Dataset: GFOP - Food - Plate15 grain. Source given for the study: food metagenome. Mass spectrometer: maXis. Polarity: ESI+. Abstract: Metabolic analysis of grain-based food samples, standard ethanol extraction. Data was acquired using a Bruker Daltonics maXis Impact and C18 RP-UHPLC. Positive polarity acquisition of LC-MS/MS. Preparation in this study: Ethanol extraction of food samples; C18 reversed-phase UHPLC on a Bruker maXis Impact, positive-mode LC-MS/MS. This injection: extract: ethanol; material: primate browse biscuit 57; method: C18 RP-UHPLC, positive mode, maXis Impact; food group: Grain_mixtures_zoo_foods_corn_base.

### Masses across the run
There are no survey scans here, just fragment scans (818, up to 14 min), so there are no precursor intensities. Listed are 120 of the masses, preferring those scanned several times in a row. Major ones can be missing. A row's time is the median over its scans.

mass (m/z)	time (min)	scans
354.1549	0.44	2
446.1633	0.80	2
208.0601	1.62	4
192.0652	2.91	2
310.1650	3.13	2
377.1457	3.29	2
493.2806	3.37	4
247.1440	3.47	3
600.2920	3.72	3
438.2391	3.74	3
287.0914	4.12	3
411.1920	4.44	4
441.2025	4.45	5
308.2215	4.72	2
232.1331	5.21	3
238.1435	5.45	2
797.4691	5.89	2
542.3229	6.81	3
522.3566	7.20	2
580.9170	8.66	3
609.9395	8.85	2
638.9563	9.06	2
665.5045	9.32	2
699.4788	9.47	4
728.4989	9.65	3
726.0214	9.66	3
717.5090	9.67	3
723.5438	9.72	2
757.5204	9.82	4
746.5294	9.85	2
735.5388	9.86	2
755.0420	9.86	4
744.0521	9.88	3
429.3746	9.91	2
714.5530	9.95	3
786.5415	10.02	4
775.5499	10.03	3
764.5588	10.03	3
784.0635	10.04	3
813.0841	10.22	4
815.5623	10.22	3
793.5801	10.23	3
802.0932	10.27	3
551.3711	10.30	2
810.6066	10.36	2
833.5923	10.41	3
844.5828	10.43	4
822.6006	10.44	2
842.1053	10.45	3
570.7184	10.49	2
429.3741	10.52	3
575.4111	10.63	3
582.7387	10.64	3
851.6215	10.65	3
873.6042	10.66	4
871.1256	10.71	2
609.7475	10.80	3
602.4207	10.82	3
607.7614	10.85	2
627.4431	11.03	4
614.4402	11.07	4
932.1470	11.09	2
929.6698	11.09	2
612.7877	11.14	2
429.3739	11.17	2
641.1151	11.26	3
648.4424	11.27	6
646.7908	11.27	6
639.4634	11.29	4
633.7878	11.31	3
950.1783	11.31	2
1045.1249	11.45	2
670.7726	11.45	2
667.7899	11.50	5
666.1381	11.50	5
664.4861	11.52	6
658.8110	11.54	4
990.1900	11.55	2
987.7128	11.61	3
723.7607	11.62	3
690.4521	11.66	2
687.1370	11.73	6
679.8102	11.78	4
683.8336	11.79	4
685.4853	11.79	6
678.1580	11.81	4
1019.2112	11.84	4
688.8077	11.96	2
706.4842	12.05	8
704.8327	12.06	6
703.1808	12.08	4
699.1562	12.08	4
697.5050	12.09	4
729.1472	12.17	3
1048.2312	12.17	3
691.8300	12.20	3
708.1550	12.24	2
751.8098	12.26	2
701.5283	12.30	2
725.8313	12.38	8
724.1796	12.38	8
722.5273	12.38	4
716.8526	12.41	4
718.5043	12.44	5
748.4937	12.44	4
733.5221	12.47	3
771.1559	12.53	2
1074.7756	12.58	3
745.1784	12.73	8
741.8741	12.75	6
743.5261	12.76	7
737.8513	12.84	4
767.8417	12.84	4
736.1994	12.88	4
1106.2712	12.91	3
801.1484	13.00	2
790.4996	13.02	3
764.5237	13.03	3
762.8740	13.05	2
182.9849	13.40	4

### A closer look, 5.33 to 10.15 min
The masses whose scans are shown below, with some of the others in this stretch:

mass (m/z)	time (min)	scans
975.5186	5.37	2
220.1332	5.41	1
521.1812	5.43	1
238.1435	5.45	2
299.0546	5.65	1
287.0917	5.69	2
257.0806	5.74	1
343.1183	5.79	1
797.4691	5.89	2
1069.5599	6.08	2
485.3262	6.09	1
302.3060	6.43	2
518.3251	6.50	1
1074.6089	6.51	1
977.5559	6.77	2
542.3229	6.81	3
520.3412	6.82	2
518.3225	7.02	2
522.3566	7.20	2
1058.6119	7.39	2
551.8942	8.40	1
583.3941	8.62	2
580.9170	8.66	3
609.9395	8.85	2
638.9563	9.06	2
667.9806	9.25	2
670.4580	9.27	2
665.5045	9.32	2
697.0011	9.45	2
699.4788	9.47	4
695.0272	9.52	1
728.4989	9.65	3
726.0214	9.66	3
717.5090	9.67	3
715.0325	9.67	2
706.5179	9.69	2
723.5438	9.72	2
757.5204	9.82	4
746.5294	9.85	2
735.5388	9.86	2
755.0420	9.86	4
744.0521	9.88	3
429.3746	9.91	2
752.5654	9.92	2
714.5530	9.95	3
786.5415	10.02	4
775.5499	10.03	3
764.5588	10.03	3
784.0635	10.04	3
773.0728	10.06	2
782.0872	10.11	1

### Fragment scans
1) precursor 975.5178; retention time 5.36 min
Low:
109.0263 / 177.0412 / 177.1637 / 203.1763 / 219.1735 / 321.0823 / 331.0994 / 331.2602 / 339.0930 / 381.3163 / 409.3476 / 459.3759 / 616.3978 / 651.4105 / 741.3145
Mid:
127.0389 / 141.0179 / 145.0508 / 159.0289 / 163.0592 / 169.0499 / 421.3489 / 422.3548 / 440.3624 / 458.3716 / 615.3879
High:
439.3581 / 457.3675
Ion C48H79O20+, likely [M+H]+ of C48H78O20; structure open.
Peak formulas, by exact mass: 741.3145 = C32H53O19+; 651.4105 = C36H59O10+; 615.3879 = C36H55O8+; 457.3675 = C30H49O3+; 439.3581 = C30H47O2+; 421.3489 = C23H49O6+; 409.3476 = C29H45O+; 381.3163 = C27H41O+; 339.0930 = C12H19O11+; 331.2602 = C22H35O2+; 331.0994 = C14H19O9+; 321.0823 = C12H17O10+; 219.1735 = C15H23O+; 177.1637 = C13H21+; 169.0499 = C8H9O4+; 163.0592 = C6H11O5+; 159.0289 = C6H7O5+; 141.0179 = C6H5O4+; 127.0389 = C6H7O3+

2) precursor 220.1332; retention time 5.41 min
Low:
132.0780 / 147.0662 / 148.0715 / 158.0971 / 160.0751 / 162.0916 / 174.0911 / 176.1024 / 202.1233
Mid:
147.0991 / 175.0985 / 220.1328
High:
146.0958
Ion C13H18NO2+, likely [M+H]+ of C13H17NO2; structure open.
Peak formulas, by exact mass: 220.1328 = C13H18NO2+ precursor; 175.0985 = C11H13NO+•; 174.0911 = C11H12NO+ (C2H6O lost); 162.0916 = C10H12NO+ (C3H6O lost); 160.0751 = C10H10NO+ (C3H8O lost); 146.0958 = C10H12N+ (C3H6O2 lost)

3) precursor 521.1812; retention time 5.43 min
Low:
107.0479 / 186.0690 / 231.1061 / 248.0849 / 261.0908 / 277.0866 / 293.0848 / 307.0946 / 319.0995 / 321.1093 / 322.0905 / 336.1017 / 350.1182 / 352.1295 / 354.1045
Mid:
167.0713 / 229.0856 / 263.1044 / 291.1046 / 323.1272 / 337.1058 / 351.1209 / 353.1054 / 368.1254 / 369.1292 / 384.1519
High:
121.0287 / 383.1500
Composition C29H29O9+; not identified further.
Peak formulas, by exact mass: 383.1500 = C22H23O6+ (C7H6O3 lost); 368.1254 = C21H20O6+•; 351.1209 = C21H19O5+ (C8H10O4 lost); 337.1058 = C20H17O5+ (C9H12O4 lost); 323.1272 = C20H19O4+ (C9H10O5 lost); 321.1093 = C20H17O4+; 319.0995 = C13H19O9+; 307.0946 = C19H15O4+; 293.0848 = C11H17O9+; 277.0866 = C18H13O3+; 263.1044 = C18H15O2+; 261.0908 = C18H13O2+; 229.0856 = C14H13O3+; 121.0287 = C7H5O2+; 107.0479 = C7H7O+

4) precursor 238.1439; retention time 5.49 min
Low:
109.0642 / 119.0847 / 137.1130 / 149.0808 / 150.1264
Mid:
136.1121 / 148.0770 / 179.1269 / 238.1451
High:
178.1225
Ion C13H20NO3+, likely [M+H]+ of C13H19NO3; structure open.
Peak formulas, by exact mass: 238.1451 = C13H20NO3+ precursor; 178.1225 = C11H16NO+ (C2H4O2 lost); 150.1264 = C10H16N+ (C3H4O3 lost); 136.1121 = C9H14N+ (C4H6O3 lost); 119.0847 = C9H11+ (C4H9NO3 lost); 109.0642 = C7H9O+ (C6H11NO2 lost)

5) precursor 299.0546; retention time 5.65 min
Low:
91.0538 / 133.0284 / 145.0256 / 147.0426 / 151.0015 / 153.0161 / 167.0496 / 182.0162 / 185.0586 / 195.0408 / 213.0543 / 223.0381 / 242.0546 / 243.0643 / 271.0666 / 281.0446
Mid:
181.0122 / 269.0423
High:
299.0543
Ion C16H11O6+, likely [M+H]+ of C16H10O6; structure open.
Structure candidates for C16H10O6 [M+H]+, most likely first: 0.13 Irisone B, O=c1c(-c2ccccc2O)coc2cc3c(c(O)c12)OCO3; 0.87 other
Peak formulas, by exact mass: 299.0543 = C16H11O6+ precursor; 281.0446 = C16H9O5+ (H2O lost); 269.0423 = C15H9O5+ (CH2O lost); 243.0643 = C14H11O4+ (C2O2 lost); 213.0543 = C13H9O3+ (C3H2O3 lost); 185.0586 = C12H9O2+ (C4H2O4 lost); 181.0122 = C8H5O5+ (C8H6O lost); 167.0496 = C12H7O+ (C4H4O5 lost); 147.0426 = C9H7O2+ (C7H4O4 lost); 133.0284 = C8H5O2+ (C8H6O4 lost)

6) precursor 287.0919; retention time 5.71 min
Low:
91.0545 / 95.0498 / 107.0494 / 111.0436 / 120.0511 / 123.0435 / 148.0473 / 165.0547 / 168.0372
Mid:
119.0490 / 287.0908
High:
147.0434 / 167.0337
Neutral formula C16H14O5 ([M+H]+); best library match Sakuranetin, SMILES COc1cc(O)c2c(c1)OC(c1ccc(O)cc1)CC2=O.
Peak formulas, by exact mass: 287.0908 = C16H15O5+ precursor; 167.0337 = C8H7O4+ (C8H8O lost); 165.0547 = C9H9O3+ (C7H6O2 lost); 147.0434 = C9H7O2+ (C7H8O3 lost); 123.0435 = C7H7O2+ (C9H8O3 lost); 119.0490 = C8H7O+ (C8H8O4 lost); 111.0436 = C6H7O2+ (C10H8O3 lost); 107.0494 = C7H7O+ (C9H8O4 lost); 95.0498 = C6H7O+ (C10H8O4 lost); 91.0545 = C7H7+ benzyl/tropylium

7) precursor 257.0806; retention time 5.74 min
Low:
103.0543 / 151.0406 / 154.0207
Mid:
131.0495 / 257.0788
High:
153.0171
Putatively Pinocembrin (C15H12O4, [M+H]+): c1(C2CC(=O)c3c(O)cc(O)cc3O2)ccccc1. Class: Phenylpropanoids and polyketides / Flavonoids.
Peak formulas, by exact mass: 257.0788 = C15H13O4+ precursor; 153.0171 = C7H5O4+ (C8H8 lost); 131.0495 = C9H7O+ (C6H6O3 lost); 103.0543 = C8H7+ (C7H6O4 lost)

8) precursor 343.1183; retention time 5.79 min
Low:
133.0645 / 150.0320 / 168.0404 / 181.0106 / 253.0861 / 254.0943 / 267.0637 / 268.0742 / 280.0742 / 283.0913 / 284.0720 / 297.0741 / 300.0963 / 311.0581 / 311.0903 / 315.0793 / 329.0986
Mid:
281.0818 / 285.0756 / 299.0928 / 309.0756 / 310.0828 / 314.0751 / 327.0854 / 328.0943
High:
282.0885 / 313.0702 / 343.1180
Scutellarein tetramethyl ether, C19H18O6, [M+H]+, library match (level 2). SMILES COc1ccc(-c2cc(=O)c3c(OC)c(OC)c(OC)cc3o2)cc1.
Peak formulas, by exact mass: 343.1180 = C19H19O6+ precursor; 328.0943 = C18H16O6+•; 327.0854 = C18H15O6+ (CH4 lost); 313.0702 = C17H13O6+ (C2H6 lost); 311.0903 = C18H15O5+ (CH4O lost); 310.0828 = C18H14O5+•; 309.0756 = C18H13O5+; 299.0928 = C17H15O5+ (C2H4O lost); 297.0741 = C17H13O5+ (C2H6O lost); 285.0756 = C16H13O5+ (C3H6O lost); 282.0885 = C17H14O4+•; 281.0818 = C17H13O4+ (C2H6O2 lost); 267.0637 = C16H11O4+ (C3H8O2 lost); 253.0861 = C16H13O3+ (C3H6O3 lost); 133.0645 = C9H9O+

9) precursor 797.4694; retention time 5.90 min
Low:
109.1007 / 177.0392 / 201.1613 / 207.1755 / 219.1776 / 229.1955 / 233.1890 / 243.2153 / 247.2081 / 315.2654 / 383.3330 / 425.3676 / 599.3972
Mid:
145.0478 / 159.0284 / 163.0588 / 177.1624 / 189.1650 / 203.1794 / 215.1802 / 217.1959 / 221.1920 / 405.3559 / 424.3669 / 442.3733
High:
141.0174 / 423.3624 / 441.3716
Tentatively Soyasaponin III, CC1(C)CC(O)C2(C)CCC3(C)C(=CCC4C5(C)CCC(OC6OC(C(=O)O)C(O)C(O)C6OC6OC(CO)C(O)C(O)C6O)C(C)(CO)C5CCC43C)C2C1 or a related isomer (C42H68O14, [M+H]+).
Peak formulas, by exact mass: 441.3716 = C30H49O2+; 423.3624 = C30H47O+; 405.3559 = C23H49O5+; 233.1890 = C16H25O+; 229.1955 = C17H25+; 217.1959 = C16H25+; 215.1802 = C16H23+; 203.1794 = C15H23+; 177.1624 = C13H21+; 177.0392 = C6H9O6+; 163.0588 = C6H11O5+; 159.0284 = C6H7O5+; 141.0174 = C6H5O4+; 109.1007 = C8H13+

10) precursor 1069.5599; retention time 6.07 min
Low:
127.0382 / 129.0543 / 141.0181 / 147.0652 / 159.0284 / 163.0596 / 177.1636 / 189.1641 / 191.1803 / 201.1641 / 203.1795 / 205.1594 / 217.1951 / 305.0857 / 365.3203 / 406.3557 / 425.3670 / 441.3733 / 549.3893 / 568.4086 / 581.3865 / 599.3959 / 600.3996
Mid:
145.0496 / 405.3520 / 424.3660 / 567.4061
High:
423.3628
Likely Soyasaponin bg, CC1=C(O)C(=O)CC(OC2CC(C)(C)CC3C4=CCC5C6(C)CCC(OC7OC(C(=O)O)C(O)C(O)C7OC7OC(CO)C(O)C(O)C7OC7OC(C)C(O)C(O)C7O)C(C)(CO)C6CCC5(C)C4(C)CCC23C)O1 or a close isomer (C54H84O21, [M+H]+).
Peak formulas, by exact mass: 441.3733 = C30H49O2+; 423.3628 = C30H47O+; 405.3520 = C30H45+; 365.3203 = C27H41+; 217.1951 = C16H25+; 203.1795 = C15H23+; 147.0652 = C6H11O4+; 145.0496 = C6H9O4+; 141.0181 = C6H5O4+; 129.0543 = C6H9O3+; 127.0382 = C6H7O3+

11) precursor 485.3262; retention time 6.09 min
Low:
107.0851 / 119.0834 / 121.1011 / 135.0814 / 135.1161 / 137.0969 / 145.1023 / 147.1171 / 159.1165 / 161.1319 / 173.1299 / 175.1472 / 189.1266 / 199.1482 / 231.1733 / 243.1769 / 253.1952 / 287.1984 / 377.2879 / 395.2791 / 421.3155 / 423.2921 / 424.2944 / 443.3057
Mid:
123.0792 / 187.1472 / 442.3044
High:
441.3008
Composition C30H45O5+; not identified further.
Structure candidates for C30H44O5 [M+H]+, most likely first: 0.09 CC1(C(=O)O)CCC2(C)CCC3(C)C(=CC(=O)C4C5(C)CCC(=O)OC(C)(C)C5CCC43C)C2C1; 0.05 CC1(C(=O)O)CCC2(C)CCC3(C)C(CC(=O)C4C5(C)C=C(O)C(=O)C(C)(C)C5CCC43C)C2C1; 0.86 other
Peak formulas, by exact mass: 441.3008 = C28H41O4+ (C2H4O lost); 287.1984 = C19H27O2+ (C11H18O3 lost); 253.1952 = C19H25+; 231.1733 = C16H23O+; 199.1482 = C15H19+; 189.1266 = C13H17O+; 187.1472 = C14H19+; 175.1472 = C13H19+; 161.1319 = C12H17+; 159.1165 = C12H15+; 147.1171 = C11H15+; 135.1161 = C10H15+; 135.0814 = C9H11O+; 123.0792 = C8H11O+; 121.1011 = C9H13+; 107.0851 = C8H11+

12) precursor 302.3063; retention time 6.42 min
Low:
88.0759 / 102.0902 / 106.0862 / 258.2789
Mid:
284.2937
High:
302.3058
Composition C18H40NO2+; not identified further.
Peak formulas, by exact mass: 302.3058 = C18H40NO2+ precursor; 284.2937 = C18H38NO+ (H2O lost); 258.2789 = C16H36NO+ (C2H4O lost)

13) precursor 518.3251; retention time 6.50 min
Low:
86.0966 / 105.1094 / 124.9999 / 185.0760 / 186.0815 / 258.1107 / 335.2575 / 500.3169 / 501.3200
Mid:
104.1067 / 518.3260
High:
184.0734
LPC 18:3, C26H48NO7P, [M+H]+; lysophosphatidylcholine by its class-specific fragments.
Peak formulas, by exact mass: 518.3260 = C26H49NO7P+ precursor; 184.0734 = C5H15NO4P+; 124.9999 = C2H6O4P+; 104.1067 = C5H14NO+; 86.0966 = C5H12N+

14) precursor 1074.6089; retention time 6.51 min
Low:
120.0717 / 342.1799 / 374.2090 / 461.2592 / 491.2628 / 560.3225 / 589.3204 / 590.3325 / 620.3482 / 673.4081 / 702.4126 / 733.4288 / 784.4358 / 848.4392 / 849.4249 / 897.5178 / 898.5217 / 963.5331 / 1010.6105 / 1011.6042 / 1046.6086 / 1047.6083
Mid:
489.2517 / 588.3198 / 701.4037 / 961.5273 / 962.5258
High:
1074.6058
Ion C56H84N9O10S+, likely [M+H]+ of C56H83N9O10S; structure open. Class: Carboxylic acids and derivatives.
Structure candidates for C56H83N9O10S [M+H]+, most likely first: 0.49 CCC(C)C1N=C(O)C(CC(C)C)N=C(O)C(CC[S+](C)[O-])N=C(O)C(C(C)CC)N=C(O)C(C(C)C)N=C(O)C(Cc2ccccc2)N=C(O)C(Cc2ccccc2)N=C(O)C2CCCN2C(=O)C2CCCN2C1=O; 0.18 Cyclolinopeptide C, CCC(C)C1NC(=O)C(CC[S+](C)[O-])NC(=O)C(C(C)CC)NC(=O)C(C(C)C)NC(=O)C(Cc2ccccc2)NC(=O)C(Cc2ccccc2)NC(=O)C2CCCN2C(=O)C2CCCN2C(=O)C(C(C)CC)NC1=O; 0.33 other
Peak formulas, by exact mass: 1074.6058 = C56H84N9O10S+ precursor; 1046.6086 = C55H84N9O9S+ (CO lost)

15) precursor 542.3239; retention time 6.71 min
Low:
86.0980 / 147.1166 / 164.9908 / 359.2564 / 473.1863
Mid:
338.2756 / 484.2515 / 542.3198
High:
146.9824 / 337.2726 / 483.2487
Ion C26H50NNaO7P+, likely [M+Na]+ of C26H50NO7P; structure open. Class: Glycerophospholipids.
Peak formulas, by exact mass: 542.3198 = C26H50NNaO7P+ precursor; 483.2487 = C23H41NaO7P+ (C3H9N lost); 147.1166 = C11H15+; 146.9824 = C2H5NaO4P+

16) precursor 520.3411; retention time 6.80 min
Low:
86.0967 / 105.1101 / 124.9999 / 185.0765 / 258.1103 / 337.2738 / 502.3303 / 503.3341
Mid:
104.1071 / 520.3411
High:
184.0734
Comes out with scan 15, and the two masses fit one molecule, C26H50NO7P, as [M+Na]+ there and [M+H]+ here. LPC 18:2, C26H50NO7P, [M+H]+; lysophosphatidylcholine by its class-specific fragments. Double-bond position and branching are not determined.
Peak formulas, by exact mass: 520.3411 = C26H51NO7P+ precursor; 502.3303 = C26H49NO6P+ (H2O lost); 184.0734 = C5H15NO4P+; 124.9999 = C2H6O4P+; 104.1071 = C5H14NO+

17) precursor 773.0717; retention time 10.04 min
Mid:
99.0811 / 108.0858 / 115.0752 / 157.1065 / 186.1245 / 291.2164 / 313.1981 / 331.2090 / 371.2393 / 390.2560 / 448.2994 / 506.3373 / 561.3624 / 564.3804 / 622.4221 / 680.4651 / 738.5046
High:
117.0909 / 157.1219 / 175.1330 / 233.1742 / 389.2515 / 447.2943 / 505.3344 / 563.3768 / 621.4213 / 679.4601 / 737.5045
Fragments with one fitting formula: 99.0811 C6H11O+.

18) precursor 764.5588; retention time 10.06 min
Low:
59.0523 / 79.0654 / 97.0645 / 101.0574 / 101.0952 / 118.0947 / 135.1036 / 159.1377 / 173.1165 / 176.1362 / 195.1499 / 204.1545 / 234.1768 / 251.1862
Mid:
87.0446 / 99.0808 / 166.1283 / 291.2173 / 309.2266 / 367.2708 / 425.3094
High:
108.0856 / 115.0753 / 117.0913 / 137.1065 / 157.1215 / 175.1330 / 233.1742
Fragments with one fitting formula: 137.1065 C8H13N2+, 117.0913 C6H13O2+, 99.0808 C6H11O+, 87.0446 C4H7O2+.

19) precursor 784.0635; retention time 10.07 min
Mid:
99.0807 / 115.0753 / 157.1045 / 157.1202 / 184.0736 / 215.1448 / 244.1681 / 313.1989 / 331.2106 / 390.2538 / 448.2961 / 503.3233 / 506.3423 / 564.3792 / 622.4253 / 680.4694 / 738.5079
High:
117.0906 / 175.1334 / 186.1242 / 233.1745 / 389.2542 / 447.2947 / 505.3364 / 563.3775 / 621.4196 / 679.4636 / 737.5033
Fragments with one fitting formula: 99.0807 C6H11O+.

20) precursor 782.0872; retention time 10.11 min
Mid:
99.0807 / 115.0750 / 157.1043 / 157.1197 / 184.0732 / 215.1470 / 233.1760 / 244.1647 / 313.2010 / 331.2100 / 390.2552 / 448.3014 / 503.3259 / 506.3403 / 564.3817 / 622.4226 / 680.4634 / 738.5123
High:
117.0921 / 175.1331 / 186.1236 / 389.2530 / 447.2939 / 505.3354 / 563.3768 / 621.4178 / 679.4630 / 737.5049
Fragments with one fitting formula: 99.0807 C6H11O+.

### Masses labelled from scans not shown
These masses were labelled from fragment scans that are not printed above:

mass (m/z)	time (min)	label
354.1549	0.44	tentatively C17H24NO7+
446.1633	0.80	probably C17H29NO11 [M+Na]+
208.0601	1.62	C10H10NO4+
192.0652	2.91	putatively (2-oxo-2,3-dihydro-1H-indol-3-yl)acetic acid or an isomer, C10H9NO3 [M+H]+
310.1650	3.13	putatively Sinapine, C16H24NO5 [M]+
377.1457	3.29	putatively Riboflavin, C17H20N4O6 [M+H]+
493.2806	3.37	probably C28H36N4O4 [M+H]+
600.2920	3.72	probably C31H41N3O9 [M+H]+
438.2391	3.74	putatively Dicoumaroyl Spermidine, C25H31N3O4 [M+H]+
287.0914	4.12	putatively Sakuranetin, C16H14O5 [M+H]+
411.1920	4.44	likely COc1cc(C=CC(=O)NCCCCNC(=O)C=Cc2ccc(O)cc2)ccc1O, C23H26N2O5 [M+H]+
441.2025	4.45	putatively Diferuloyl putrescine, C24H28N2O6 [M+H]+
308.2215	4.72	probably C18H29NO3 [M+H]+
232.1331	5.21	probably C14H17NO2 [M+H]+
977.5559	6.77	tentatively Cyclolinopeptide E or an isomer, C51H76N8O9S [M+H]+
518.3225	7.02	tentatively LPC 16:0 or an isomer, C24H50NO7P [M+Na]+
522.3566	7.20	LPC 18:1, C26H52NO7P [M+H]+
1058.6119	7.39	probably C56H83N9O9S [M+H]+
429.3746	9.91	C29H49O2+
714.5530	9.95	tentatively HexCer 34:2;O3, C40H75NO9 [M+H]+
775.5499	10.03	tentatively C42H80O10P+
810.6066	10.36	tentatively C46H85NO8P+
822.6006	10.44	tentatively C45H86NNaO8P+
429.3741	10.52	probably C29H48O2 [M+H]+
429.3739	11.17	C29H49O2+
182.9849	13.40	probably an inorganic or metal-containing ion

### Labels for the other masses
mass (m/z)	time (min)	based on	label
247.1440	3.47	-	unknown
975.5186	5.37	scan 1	probably C48H78O20 [M+H]+
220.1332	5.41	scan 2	probably C13H17NO2 [M+H]+
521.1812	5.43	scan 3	C29H29O9+
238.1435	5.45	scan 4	probably C13H19NO3 [M+H]+
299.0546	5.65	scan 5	probably C16H10O6 [M+H]+
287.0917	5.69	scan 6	putatively Sakuranetin, C16H14O5 [M+H]+
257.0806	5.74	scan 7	putatively Pinocembrin, C15H12O4 [M+H]+
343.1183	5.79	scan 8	putatively Scutellarein tetramethyl ether, C19H18O6 [M+H]+
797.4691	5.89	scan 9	tentatively Soyasaponin III or an isomer, C42H68O14 [M+H]+
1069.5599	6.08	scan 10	likely Soyasaponin bg or an isomer, C54H84O21 [M+H]+
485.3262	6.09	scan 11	C30H45O5+
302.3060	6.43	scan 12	C18H40NO2+
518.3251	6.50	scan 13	LPC 18:3, C26H48NO7P [M+H]+
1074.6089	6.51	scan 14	probably C56H83N9O10S [M+H]+
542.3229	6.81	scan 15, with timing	probably [M+Na]+ of the molecule that gives 520.3412 (LPC 18:2)
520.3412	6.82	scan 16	LPC 18:2, C26H50NO7P [M+H]+
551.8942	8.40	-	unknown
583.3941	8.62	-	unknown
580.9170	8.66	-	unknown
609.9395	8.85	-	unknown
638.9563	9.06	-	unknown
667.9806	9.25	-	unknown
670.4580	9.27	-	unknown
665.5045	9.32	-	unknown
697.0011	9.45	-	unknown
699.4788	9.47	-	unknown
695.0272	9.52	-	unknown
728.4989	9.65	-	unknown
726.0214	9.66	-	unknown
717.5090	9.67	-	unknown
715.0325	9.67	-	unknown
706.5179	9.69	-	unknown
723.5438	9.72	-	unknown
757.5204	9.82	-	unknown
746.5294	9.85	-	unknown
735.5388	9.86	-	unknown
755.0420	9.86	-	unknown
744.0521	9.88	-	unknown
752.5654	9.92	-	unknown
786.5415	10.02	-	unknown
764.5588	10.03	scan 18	unknown
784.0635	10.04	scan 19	unknown
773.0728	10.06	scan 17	unknown
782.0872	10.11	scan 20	unknown
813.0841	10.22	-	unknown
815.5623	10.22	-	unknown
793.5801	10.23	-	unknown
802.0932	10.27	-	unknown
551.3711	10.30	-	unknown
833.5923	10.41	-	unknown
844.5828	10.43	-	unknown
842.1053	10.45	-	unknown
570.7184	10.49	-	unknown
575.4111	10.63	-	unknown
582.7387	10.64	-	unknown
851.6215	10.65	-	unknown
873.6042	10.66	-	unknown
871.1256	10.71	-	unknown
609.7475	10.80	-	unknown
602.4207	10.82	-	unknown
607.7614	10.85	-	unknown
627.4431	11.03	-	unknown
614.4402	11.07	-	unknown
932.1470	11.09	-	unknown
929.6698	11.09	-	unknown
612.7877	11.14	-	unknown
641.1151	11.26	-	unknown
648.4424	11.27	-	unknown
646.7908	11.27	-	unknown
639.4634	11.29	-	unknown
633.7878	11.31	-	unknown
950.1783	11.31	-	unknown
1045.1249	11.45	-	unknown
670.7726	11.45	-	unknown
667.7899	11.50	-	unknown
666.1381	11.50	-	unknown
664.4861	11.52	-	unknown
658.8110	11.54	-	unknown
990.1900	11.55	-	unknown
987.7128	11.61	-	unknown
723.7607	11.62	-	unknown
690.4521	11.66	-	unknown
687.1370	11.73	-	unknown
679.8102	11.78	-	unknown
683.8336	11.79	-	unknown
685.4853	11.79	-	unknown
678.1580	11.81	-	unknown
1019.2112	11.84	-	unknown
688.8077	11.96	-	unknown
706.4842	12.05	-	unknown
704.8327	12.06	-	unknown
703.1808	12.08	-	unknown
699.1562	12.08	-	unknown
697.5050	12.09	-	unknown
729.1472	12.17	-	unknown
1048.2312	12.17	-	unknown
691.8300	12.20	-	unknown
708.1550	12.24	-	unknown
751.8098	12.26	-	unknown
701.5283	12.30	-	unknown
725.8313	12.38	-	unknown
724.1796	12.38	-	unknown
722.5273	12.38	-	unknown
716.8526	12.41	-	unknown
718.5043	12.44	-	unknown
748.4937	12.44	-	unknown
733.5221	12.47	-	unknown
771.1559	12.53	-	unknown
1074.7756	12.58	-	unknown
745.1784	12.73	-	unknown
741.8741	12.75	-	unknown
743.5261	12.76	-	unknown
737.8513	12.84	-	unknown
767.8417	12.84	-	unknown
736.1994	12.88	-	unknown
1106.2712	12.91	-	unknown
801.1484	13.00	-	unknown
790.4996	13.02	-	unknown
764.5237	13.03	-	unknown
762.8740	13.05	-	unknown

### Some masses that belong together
- At 6.82 min, 2 masses probably come from one molecule, LPC 18:2 (C26H50NO7P): 520.3412 [M+H]+ and 542.3229 [M+Na]+.